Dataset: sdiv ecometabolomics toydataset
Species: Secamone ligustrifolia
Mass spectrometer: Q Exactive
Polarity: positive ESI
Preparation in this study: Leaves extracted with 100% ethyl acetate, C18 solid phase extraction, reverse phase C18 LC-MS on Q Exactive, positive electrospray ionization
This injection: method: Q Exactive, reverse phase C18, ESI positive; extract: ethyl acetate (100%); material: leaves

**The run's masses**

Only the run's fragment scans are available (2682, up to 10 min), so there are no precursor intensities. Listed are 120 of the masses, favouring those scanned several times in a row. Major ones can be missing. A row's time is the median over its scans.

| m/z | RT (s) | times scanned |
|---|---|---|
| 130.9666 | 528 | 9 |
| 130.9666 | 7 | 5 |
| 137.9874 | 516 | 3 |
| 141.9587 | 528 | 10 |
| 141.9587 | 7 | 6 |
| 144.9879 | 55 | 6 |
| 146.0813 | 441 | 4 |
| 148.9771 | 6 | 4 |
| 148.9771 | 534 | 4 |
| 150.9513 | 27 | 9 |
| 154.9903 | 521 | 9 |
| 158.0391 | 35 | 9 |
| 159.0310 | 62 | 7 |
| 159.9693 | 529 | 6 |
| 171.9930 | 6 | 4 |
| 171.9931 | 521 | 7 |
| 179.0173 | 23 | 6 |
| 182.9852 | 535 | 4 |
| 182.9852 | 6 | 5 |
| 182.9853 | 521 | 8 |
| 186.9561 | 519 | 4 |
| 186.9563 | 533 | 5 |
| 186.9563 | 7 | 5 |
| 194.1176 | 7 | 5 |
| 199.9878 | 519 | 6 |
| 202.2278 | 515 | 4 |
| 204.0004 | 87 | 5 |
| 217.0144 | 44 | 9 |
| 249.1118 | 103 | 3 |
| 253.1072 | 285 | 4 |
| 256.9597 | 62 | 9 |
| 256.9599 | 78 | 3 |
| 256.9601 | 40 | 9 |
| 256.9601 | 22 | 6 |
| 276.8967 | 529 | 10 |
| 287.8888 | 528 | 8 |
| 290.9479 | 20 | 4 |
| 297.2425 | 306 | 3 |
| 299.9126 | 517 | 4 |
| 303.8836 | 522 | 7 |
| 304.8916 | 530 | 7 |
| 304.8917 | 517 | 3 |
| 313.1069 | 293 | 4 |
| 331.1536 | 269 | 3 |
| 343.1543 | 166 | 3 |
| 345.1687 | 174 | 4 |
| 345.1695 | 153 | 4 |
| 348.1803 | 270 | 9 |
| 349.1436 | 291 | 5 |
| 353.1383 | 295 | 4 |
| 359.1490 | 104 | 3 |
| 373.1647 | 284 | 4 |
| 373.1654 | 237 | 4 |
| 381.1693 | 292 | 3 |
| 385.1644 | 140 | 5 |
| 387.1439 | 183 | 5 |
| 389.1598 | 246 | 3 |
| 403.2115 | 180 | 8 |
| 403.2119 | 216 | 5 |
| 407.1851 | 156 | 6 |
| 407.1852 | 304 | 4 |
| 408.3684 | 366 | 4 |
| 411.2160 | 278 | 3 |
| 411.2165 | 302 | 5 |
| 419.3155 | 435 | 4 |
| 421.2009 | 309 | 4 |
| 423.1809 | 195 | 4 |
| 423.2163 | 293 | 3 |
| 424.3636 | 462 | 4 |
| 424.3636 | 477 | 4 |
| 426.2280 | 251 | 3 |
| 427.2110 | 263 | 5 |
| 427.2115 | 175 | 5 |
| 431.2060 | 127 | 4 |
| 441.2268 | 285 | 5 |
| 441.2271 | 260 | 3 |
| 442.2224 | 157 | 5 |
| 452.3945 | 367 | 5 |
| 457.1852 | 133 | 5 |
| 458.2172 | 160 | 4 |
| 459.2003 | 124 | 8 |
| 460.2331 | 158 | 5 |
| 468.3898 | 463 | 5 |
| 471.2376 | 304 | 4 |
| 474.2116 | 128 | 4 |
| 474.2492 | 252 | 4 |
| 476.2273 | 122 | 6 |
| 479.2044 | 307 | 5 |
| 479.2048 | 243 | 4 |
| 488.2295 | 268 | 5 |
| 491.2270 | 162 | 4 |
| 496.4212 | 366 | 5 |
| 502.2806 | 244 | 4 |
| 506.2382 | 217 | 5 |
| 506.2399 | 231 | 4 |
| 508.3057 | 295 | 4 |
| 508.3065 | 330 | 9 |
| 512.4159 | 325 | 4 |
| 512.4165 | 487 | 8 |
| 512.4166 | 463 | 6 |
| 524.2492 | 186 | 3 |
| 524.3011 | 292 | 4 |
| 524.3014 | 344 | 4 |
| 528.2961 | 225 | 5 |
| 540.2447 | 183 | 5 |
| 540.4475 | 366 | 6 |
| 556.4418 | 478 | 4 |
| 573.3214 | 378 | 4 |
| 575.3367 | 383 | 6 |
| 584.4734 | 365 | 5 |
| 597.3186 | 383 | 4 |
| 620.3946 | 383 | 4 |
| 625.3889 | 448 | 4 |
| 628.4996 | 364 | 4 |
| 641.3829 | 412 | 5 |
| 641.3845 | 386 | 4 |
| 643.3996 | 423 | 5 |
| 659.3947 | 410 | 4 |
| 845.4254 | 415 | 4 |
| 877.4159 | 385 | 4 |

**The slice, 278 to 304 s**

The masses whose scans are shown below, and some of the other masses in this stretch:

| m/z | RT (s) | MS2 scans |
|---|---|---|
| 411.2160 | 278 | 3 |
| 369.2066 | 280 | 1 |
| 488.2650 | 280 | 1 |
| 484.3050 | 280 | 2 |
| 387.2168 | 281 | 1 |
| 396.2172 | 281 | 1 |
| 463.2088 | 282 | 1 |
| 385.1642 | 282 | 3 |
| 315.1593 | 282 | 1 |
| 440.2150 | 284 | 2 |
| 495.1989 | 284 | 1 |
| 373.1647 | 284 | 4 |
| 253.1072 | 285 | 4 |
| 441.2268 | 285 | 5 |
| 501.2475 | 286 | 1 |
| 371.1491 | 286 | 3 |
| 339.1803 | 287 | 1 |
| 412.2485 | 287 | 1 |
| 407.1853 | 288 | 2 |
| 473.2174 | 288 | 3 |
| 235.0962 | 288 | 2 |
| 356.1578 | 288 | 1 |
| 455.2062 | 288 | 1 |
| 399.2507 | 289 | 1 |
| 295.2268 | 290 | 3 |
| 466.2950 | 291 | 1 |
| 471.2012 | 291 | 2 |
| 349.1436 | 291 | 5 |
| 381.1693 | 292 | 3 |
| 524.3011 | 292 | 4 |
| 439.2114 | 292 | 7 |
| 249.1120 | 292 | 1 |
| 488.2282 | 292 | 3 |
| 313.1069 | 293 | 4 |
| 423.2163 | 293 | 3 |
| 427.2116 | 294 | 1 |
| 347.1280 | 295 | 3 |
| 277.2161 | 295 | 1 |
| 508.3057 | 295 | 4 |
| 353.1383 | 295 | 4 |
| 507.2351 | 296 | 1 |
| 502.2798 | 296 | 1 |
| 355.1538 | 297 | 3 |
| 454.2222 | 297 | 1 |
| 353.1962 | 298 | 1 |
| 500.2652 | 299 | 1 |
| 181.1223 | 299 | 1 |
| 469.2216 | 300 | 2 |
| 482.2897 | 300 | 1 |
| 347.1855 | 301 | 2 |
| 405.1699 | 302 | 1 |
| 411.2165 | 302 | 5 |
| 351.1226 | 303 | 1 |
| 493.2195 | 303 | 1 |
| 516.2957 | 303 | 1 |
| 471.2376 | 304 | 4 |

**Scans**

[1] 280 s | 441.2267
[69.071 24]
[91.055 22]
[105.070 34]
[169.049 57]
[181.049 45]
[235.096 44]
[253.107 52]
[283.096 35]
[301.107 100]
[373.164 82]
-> The ion is C26H33O6+. Another ion of the same compound would help confirm this.

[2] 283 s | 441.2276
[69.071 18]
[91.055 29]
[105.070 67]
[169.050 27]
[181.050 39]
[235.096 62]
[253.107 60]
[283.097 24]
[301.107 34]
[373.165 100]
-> Likely formula C26H32O6 ([M+H]+, ion C26H33O6+). Estimated probability 0.93.
Peaks: 69.071: C5H9+; 91.055: C7H7+; 105.070: C8H9+; 169.050: C8H9O4+; 181.050: C9H9O4+; 283.097: C17H15O4+; 301.107: C17H17O5+; 373.165: C21H25O6+ (loss of C5H8)

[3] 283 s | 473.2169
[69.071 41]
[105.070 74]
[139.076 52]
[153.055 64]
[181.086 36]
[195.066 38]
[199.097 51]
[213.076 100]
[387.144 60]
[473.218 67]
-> Tentative composition C26H33O8+. Estimated probability 0.59.
Peaks: 69.071: C5H9+; 105.070: C8H9+; 139.076: C8H11O2+; 153.055: C8H9O3+; 181.086: C10H13O3+; 195.066: C10H11O4+; 199.097: C10H15O4+; 213.076: C10H13O5+; 387.144: C21H23O7+ (loss of C5H10O); 473.218: precursor

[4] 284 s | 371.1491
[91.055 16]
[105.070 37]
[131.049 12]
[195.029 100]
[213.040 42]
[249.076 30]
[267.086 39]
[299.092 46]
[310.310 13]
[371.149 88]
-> The ion is C21H23O6+. Estimated probability 1.00.
Peaks: 91.055: C7H7+; 105.070: C8H9+; 131.049: C9H7O+; 195.029: C9H7O5+; 213.040: C9H9O6+; 249.076: C13H13O5+; 267.086: C13H15O6+; 299.092: C17H15O5+ (loss of C4H8O); 371.149: precursor

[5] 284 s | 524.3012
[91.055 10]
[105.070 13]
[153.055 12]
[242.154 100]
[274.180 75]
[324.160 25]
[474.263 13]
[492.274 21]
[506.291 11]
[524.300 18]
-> Tentative composition C31H42NO6+. This scan alone may not settle the call.

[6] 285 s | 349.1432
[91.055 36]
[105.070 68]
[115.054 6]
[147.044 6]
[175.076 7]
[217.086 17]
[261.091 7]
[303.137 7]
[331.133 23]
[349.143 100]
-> The ion is C22H21O4+. Estimated probability 1.00.
Peaks: 91.055: C7H7+; 105.070: C8H9+; 115.054: C9H7+; 147.044: C9H7O2+; 175.076: C11H11O2+; 217.086: C13H13O3+; 261.091: C18H13O2+ (loss of C4H8O2); 349.143: precursor

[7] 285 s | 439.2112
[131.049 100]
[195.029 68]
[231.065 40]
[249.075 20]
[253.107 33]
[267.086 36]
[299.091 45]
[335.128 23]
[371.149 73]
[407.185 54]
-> Likely formula C26H30O6 ([M+H]+, ion C26H31O6+). Estimated probability 0.83.
Peaks: 131.049: C9H7O+; 195.029: C9H7O5+; 335.128: C21H19O4+; 407.185: C25H27O5+ (loss of CH4O)

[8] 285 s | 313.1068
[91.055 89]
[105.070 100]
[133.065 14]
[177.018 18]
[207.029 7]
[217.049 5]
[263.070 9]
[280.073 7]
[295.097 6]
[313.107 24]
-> Likely formula C18H16O5 ([M+H]+, ion C18H17O5+). Estimated probability 0.93.
Peaks: 91.055: C7H7+; 105.070: C8H9+; 133.065: C9H9O+; 177.018: C9H5O4+; 207.029: C10H7O5+; 295.097: C18H15O4+ (loss of H2O); 313.107: precursor

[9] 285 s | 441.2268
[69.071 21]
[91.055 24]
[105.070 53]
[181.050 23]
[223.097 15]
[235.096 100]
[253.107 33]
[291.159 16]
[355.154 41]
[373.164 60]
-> Likely formula C26H32O6 ([M+H]+, ion C26H33O6+).

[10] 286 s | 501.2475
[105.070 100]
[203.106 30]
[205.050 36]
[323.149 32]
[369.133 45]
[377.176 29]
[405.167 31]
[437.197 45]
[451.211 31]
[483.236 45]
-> Fragments with one fitting formula: 105.070 C8H9+.

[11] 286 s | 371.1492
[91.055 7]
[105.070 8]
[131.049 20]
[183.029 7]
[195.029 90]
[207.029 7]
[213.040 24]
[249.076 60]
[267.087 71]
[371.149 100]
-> The ion is C21H23O6+. Estimated probability 1.00.
Peaks: 91.055: C7H7+; 105.070: C8H9+; 131.049: C9H7O+; 183.029: C8H7O5+; 195.029: C9H7O5+; 207.029: C10H7O5+; 213.040: C9H9O6+; 249.076: C13H13O5+; 267.087: C13H15O6+; 371.149: precursor

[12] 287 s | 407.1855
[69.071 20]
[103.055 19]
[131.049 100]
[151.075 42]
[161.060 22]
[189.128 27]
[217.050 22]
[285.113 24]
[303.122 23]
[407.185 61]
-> The ion is C25H27O5+. Estimated probability 0.99.
Peaks: 69.071: C5H9+; 103.055: C8H7+; 131.049: C9H7O+; 151.075: C9H11O2+; 161.060: C10H9O2+; 189.128: C13H17O+; 217.050: C12H9O4+; 285.113: C17H17O4+; 407.185: precursor

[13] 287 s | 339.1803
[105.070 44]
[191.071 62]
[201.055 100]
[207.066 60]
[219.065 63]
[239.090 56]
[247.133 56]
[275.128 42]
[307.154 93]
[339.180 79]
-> Tentative composition C18H27O6+. Estimated probability 0.57.
Possible structures for C18H26O6 [M+H]+ (probability): CCCCOC(=O)CCCC#CC1(C)CC1(C(=O)OC)C(=O)OC (20%); something else (80%)
Peaks: 105.070: C8H9+; 191.071: C11H11O3+; 207.066: C11H11O4+; 247.133: C15H19O3+ (loss of C3H8O3); 307.154: C17H23O5+ (loss of CH4O); 339.180: precursor

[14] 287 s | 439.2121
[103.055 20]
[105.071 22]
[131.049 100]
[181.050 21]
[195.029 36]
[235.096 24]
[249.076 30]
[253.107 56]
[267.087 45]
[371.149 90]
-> Tentative composition C26H31O6+. Estimated probability 0.85.
Peaks: 103.055: C8H7+; 105.071: C8H9+; 131.049: C9H7O+; 181.050: C9H9O4+; 195.029: C9H7O5+; 249.076: C13H13O5+; 253.107: C13H17O5+; 267.087: C13H15O6+; 371.149: C21H23O6+ (loss of C5H8)

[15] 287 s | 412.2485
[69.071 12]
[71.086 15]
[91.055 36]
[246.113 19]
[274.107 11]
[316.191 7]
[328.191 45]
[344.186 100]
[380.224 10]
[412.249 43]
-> Likely formula C25H33NO4 ([M+H]+, ion C25H34NO4+). Estimated probability 0.80.
Peaks: 69.071: C5H9+; 71.086: C5H11+; 91.055: C7H7+; 246.113: C14H16NO3+; 316.191: C19H26NO3+ (loss of C6H8O); 328.191: C20H26NO3+ (loss of C5H8O); 344.186: C20H26NO4+ (loss of C5H8); 380.224: C24H30NO3+ (loss of CH4O); 412.249: precursor

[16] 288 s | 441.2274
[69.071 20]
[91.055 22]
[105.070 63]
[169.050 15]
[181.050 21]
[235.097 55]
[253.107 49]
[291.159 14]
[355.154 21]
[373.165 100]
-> Likely formula C26H32O6 ([M+H]+, ion C26H33O6+). Estimated probability 0.93.
Peaks: 69.071: C5H9+; 91.055: C7H7+; 105.070: C8H9+; 169.050: C8H9O4+; 181.050: C9H9O4+; 235.097: C13H15O4+; 253.107: C13H17O5+; 291.159: C17H23O4+; 373.165: C21H25O6+ (loss of C5H8)

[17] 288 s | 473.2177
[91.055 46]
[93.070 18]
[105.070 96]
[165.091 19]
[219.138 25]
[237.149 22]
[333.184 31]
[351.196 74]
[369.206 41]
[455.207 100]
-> The ion is C26H33O8+. Estimated probability 0.95.
Peaks: 91.055: C7H7+; 93.070: C7H9+; 105.070: C8H9+; 165.091: C10H13O2+; 237.149: C14H21O3+; 351.196: C23H27O3+; 369.206: C23H29O4+; 455.207: C26H31O7+ (loss of H2O)

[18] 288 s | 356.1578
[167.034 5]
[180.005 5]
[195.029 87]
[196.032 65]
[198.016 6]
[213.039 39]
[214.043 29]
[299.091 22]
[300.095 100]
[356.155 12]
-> Tentative composition C21H23O5+. The selected precursor is its M+1 isotope peak.

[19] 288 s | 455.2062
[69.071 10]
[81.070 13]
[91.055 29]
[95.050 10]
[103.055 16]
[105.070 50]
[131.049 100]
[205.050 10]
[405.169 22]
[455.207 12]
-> The ion is C26H31O7+. Estimated probability 0.99.
Peaks: 69.071: C5H9+; 81.070: C6H9+; 91.055: C7H7+; 95.050: C6H7O+; 103.055: C8H7+; 105.070: C8H9+; 131.049: C9H7O+; 205.050: C11H9O4+; 455.207: precursor

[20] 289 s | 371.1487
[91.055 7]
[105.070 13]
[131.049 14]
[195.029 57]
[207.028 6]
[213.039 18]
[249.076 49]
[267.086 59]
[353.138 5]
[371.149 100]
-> Likely formula C21H22O6 ([M+H]+, ion C21H23O6+). Estimated probability 0.72.
Peaks: 91.055: C7H7+; 105.070: C8H9+; 131.049: C9H7O+; 195.029: C9H7O5+; 213.039: C9H9O6+; 249.076: C13H13O5+; 371.149: precursor

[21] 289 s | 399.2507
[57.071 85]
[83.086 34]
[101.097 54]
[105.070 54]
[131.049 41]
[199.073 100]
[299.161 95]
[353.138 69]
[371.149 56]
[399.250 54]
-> [M+H]+ of C18H39O7P, probably Tri(butoxyethyl)phosphate, CCCCOCCOP(=O)(OCCOCCCC)OCCOCCCC. Estimated probability 0.79.
Possible structures for C18H39O7P [M+H]+ (probability): Tri(butoxyethyl)phosphate, CCCCOCCOP(=O)(OCCOCCCC)OCCOCCCC (79%); tris[2-(2-methylpropoxy)ethyl] phosphate, CC(C)COCCOP(=O)(OCCOCC(C)C)OCCOCC(C)C (6%); tris(2-butan-2-yloxyethyl) phosphate, CCC(C)OCCOP(=O)(OCCOC(C)CC)OCCOC(C)CC (3%); something else (12%)
Peaks: 57.071: C4H9+ from *CCCC; 83.086: C6H11+; 101.097: C6H13O+ from *CCOCCCC; 105.070: C8H9+; 131.049: C9H7O+; 199.073: C6H16O5P+; 399.250: precursor

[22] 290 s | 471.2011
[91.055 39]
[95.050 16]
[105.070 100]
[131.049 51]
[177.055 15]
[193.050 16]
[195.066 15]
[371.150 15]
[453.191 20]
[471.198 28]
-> Tentative composition C26H31O8+. Estimated probability 0.88.
Peaks: 91.055: C7H7+; 95.050: C6H7O+; 105.070: C8H9+; 131.049: C9H7O+; 177.055: C10H9O3+; 193.050: C10H9O4+; 195.066: C10H11O4+; 371.150: C21H23O6+; 453.191: C26H29O7+ (loss of H2O); 471.198: precursor

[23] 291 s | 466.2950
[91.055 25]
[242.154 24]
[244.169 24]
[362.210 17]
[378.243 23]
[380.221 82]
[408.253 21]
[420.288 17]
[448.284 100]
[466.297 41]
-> Tentative composition C29H40NO4+.

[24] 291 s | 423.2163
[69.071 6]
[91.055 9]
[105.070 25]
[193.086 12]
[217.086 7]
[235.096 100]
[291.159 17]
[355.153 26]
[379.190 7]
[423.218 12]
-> The ion is C26H31O5+. Another ion of the same compound would help confirm this.

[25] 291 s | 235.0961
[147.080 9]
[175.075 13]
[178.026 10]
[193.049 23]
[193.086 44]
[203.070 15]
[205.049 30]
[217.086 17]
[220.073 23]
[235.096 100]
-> The ion is C13H15O4+. Another ion of the same compound would help confirm this.

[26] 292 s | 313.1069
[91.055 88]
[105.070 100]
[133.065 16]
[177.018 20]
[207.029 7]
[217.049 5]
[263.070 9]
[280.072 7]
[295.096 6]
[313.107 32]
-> Likely formula C18H16O5 ([M+H]+, ion C18H17O5+). Estimated probability 0.93.
Peaks: 91.055: C7H7+; 105.070: C8H9+; 133.065: C9H9O+; 177.018: C9H5O4+; 313.107: precursor

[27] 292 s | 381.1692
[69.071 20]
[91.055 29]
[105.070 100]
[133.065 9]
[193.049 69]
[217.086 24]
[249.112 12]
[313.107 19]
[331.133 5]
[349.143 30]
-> Likely formula C23H24O5 ([M+H]+, ion C23H25O5+). Estimated probability 0.77.
Peaks: 69.071: C5H9+; 91.055: C7H7+; 105.070: C8H9+; 133.065: C9H9O+; 193.049: C10H9O4+; 331.133: C22H19O3+

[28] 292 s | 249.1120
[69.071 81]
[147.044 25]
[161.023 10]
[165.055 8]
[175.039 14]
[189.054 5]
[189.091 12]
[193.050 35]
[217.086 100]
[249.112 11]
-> The ion is C14H17O4+. Estimated probability 0.99.
Peaks: 69.071: C5H9+; 147.044: C9H7O2+; 161.023: C9H5O3+ (loss of C5H12O); 165.055: C9H9O3+ (loss of C5H8O); 175.039: C10H7O3+ (loss of C4H10O); 189.091: C12H13O2+ (loss of C2H4O2); 193.050: C10H9O4+ (loss of C4H8); 217.086: C13H13O3+ (loss of CH4O); 249.112: precursor

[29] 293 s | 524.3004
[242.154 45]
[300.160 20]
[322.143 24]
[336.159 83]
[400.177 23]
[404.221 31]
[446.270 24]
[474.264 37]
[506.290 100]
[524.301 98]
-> Tentative composition C31H42NO6+. Estimated probability 0.84.
Peaks: 242.154: C16H20NO+; 300.160: C18H22NO3+; 322.143: C17H22O6+•; 336.159: C18H24O6+•; 400.177: C22H26NO6+; 404.221: C23H32O6+•; 446.270: C29H36NO3+ (loss of C2H6O3); 474.264: C30H36NO4+; 506.290: C31H40NO5+ (loss of H2O); 524.301: precursor

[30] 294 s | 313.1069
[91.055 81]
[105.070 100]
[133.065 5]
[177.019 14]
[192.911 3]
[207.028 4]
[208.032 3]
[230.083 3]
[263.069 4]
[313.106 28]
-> The ion is C18H17O5+. Estimated probability 1.00. Likely class: Linear 1,3-diarylpropanoids.
Peaks: 91.055: C7H7+; 105.070: C8H9+; 133.065: C9H9O+; 177.019: C9H5O4+; 313.106: precursor

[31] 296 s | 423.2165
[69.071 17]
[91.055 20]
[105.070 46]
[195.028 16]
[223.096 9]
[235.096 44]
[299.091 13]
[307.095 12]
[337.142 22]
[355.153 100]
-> The ion is C26H31O5+. Another ion of the same compound would help confirm this.

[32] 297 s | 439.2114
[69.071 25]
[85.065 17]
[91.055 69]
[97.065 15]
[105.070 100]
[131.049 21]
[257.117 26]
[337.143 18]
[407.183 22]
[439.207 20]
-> Likely formula C26H30O6 ([M+H]+, ion C26H31O6+). Estimated probability 0.82.
Peaks: 69.071: C5H9+; 85.065: C5H9O+; 91.055: C7H7+; 97.065: C6H9O+; 105.070: C8H9+; 131.049: C9H7O+

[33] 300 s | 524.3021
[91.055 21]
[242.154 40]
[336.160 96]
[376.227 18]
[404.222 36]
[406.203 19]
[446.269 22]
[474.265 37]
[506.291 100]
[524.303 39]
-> Tentative composition C31H42NO6+. Estimated probability 0.84.
Peaks: 91.055: C7H7+; 242.154: C16H20NO+; 336.160: C21H22NO3+; 376.227: C25H30NO2+; 404.222: C23H32O6+•; 406.203: C25H28NO4+; 446.269: C29H36NO3+ (loss of C2H6O3); 474.265: C30H36NO4+; 506.291: C31H40NO5+ (loss of H2O); 524.303: precursor

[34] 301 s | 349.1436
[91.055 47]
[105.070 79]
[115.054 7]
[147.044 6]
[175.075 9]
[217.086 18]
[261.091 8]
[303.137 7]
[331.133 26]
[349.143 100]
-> Likely formula C22H20O4 ([M+H]+, ion C22H21O4+). Estimated probability 0.87.
Peaks: 91.055: C7H7+; 105.070: C8H9+; 115.054: C9H7+; 147.044: C9H7O2+; 175.075: C11H11O2+; 261.091: C18H13O2+ (loss of C4H8O2); 349.143: precursor

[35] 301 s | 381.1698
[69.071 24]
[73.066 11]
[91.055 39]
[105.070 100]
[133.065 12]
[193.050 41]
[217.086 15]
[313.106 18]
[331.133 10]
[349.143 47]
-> Likely formula C23H24O5 ([M+H]+, ion C23H25O5+). Estimated probability 0.77.
Peaks: 69.071: C5H9+; 73.066: C4H9O+; 91.055: C7H7+; 105.070: C8H9+; 133.065: C9H9O+; 193.050: C10H9O4+; 217.086: C13H13O3+; 331.133: C22H19O3+

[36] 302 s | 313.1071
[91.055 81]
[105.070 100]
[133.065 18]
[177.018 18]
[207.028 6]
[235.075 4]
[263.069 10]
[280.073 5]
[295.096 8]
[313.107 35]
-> The ion is C18H17O5+. Estimated probability 1.00.
Peaks: 91.055: C7H7+; 105.070: C8H9+; 133.065: C9H9O+; 177.018: C9H5O4+; 235.075: C16H11O2+ (loss of C2H6O3); 295.096: C18H15O4+ (loss of H2O); 313.107: precursor

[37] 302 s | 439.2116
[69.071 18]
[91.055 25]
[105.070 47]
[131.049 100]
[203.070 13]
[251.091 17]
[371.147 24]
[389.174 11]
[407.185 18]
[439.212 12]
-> Likely formula C26H30O6 ([M+H]+, ion C26H31O6+). Estimated probability 0.90.
Peaks: 69.071: C5H9+; 91.055: C7H7+; 105.070: C8H9+; 131.049: C9H7O+; 203.070: C12H11O3+; 439.212: precursor

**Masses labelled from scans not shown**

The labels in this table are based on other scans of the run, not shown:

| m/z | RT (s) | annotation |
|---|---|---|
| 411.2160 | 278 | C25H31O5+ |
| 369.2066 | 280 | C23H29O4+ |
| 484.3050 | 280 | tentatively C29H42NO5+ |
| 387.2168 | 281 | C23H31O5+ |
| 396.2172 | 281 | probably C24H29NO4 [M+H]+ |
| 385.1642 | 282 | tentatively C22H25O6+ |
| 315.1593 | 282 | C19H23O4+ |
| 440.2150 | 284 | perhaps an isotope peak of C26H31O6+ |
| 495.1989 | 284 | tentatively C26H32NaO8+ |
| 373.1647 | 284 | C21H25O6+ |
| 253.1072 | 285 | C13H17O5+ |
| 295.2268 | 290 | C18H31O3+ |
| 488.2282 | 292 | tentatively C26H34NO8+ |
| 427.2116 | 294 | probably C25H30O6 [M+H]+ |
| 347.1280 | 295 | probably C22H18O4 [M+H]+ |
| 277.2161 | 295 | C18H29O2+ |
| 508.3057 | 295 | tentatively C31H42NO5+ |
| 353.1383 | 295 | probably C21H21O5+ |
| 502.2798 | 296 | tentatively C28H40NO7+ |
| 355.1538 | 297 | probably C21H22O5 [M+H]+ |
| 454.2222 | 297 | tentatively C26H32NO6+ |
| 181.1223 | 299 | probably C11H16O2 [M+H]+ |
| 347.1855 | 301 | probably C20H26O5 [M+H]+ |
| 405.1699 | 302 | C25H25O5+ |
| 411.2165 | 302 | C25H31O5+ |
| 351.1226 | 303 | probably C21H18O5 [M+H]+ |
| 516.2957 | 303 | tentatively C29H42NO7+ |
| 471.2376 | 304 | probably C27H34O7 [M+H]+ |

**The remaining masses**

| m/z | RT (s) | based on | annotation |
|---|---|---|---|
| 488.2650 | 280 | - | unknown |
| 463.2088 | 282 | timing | probably [M+Na]+ of the molecule that gives 441.2268 (C26H32O6) |
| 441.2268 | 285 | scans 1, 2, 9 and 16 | probably C26H32O6 [M+H]+ |
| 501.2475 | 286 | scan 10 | unknown |
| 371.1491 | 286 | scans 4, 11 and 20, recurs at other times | probably C21H22O6 [M+H]+ (perhaps background, or a peak's tail) |
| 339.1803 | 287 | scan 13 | tentatively C18H27O6+ |
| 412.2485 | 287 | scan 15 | probably C25H33NO4 [M+H]+ |
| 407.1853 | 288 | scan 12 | C25H27O5+ |
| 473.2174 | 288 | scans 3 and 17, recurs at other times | tentatively C26H33O8+ (perhaps background, or a peak's tail) |
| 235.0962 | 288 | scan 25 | probably C13H15O4+ |
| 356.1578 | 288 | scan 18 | perhaps an isotope peak of C21H23O5+ |
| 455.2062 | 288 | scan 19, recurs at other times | C26H31O7+ (perhaps background, or a peak's tail) |
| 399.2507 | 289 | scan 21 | likely Tri(butoxyethyl)phosphate, C18H39O7P [M+H]+, usually a lab contaminant |
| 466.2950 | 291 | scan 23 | tentatively C29H40NO4+ |
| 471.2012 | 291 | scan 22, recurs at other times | tentatively C26H31O8+ (perhaps background, or a peak's tail) |
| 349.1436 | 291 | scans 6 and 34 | probably C22H20O4 [M+H]+ |
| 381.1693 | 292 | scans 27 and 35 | probably C23H24O5 [M+H]+ |
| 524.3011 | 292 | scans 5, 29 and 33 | tentatively C31H42NO6+ |
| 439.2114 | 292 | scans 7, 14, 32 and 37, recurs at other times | probably C26H30O6 [M+H]+ (perhaps background, or a peak's tail) |
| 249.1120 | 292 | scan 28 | C14H17O4+ |
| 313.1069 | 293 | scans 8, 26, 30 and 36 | probably C18H16O5 [M+H]+ |
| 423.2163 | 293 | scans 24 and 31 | probably C26H31O5+ |
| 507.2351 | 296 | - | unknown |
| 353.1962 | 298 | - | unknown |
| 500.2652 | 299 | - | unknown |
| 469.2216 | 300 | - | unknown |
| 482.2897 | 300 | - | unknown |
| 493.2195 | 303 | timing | probably [M+Na]+ of the molecule that gives 471.2376 (C27H34O7) |

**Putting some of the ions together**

- At 285 s, 2 masses probably come from one molecule, C26H32O6: 441.2268 [M+H]+ and 463.2088 [M+Na]+.
- At 304 s, 2 masses probably come from one molecule, C27H34O7: 471.2376 [M+H]+ and 493.2195 [M+Na]+.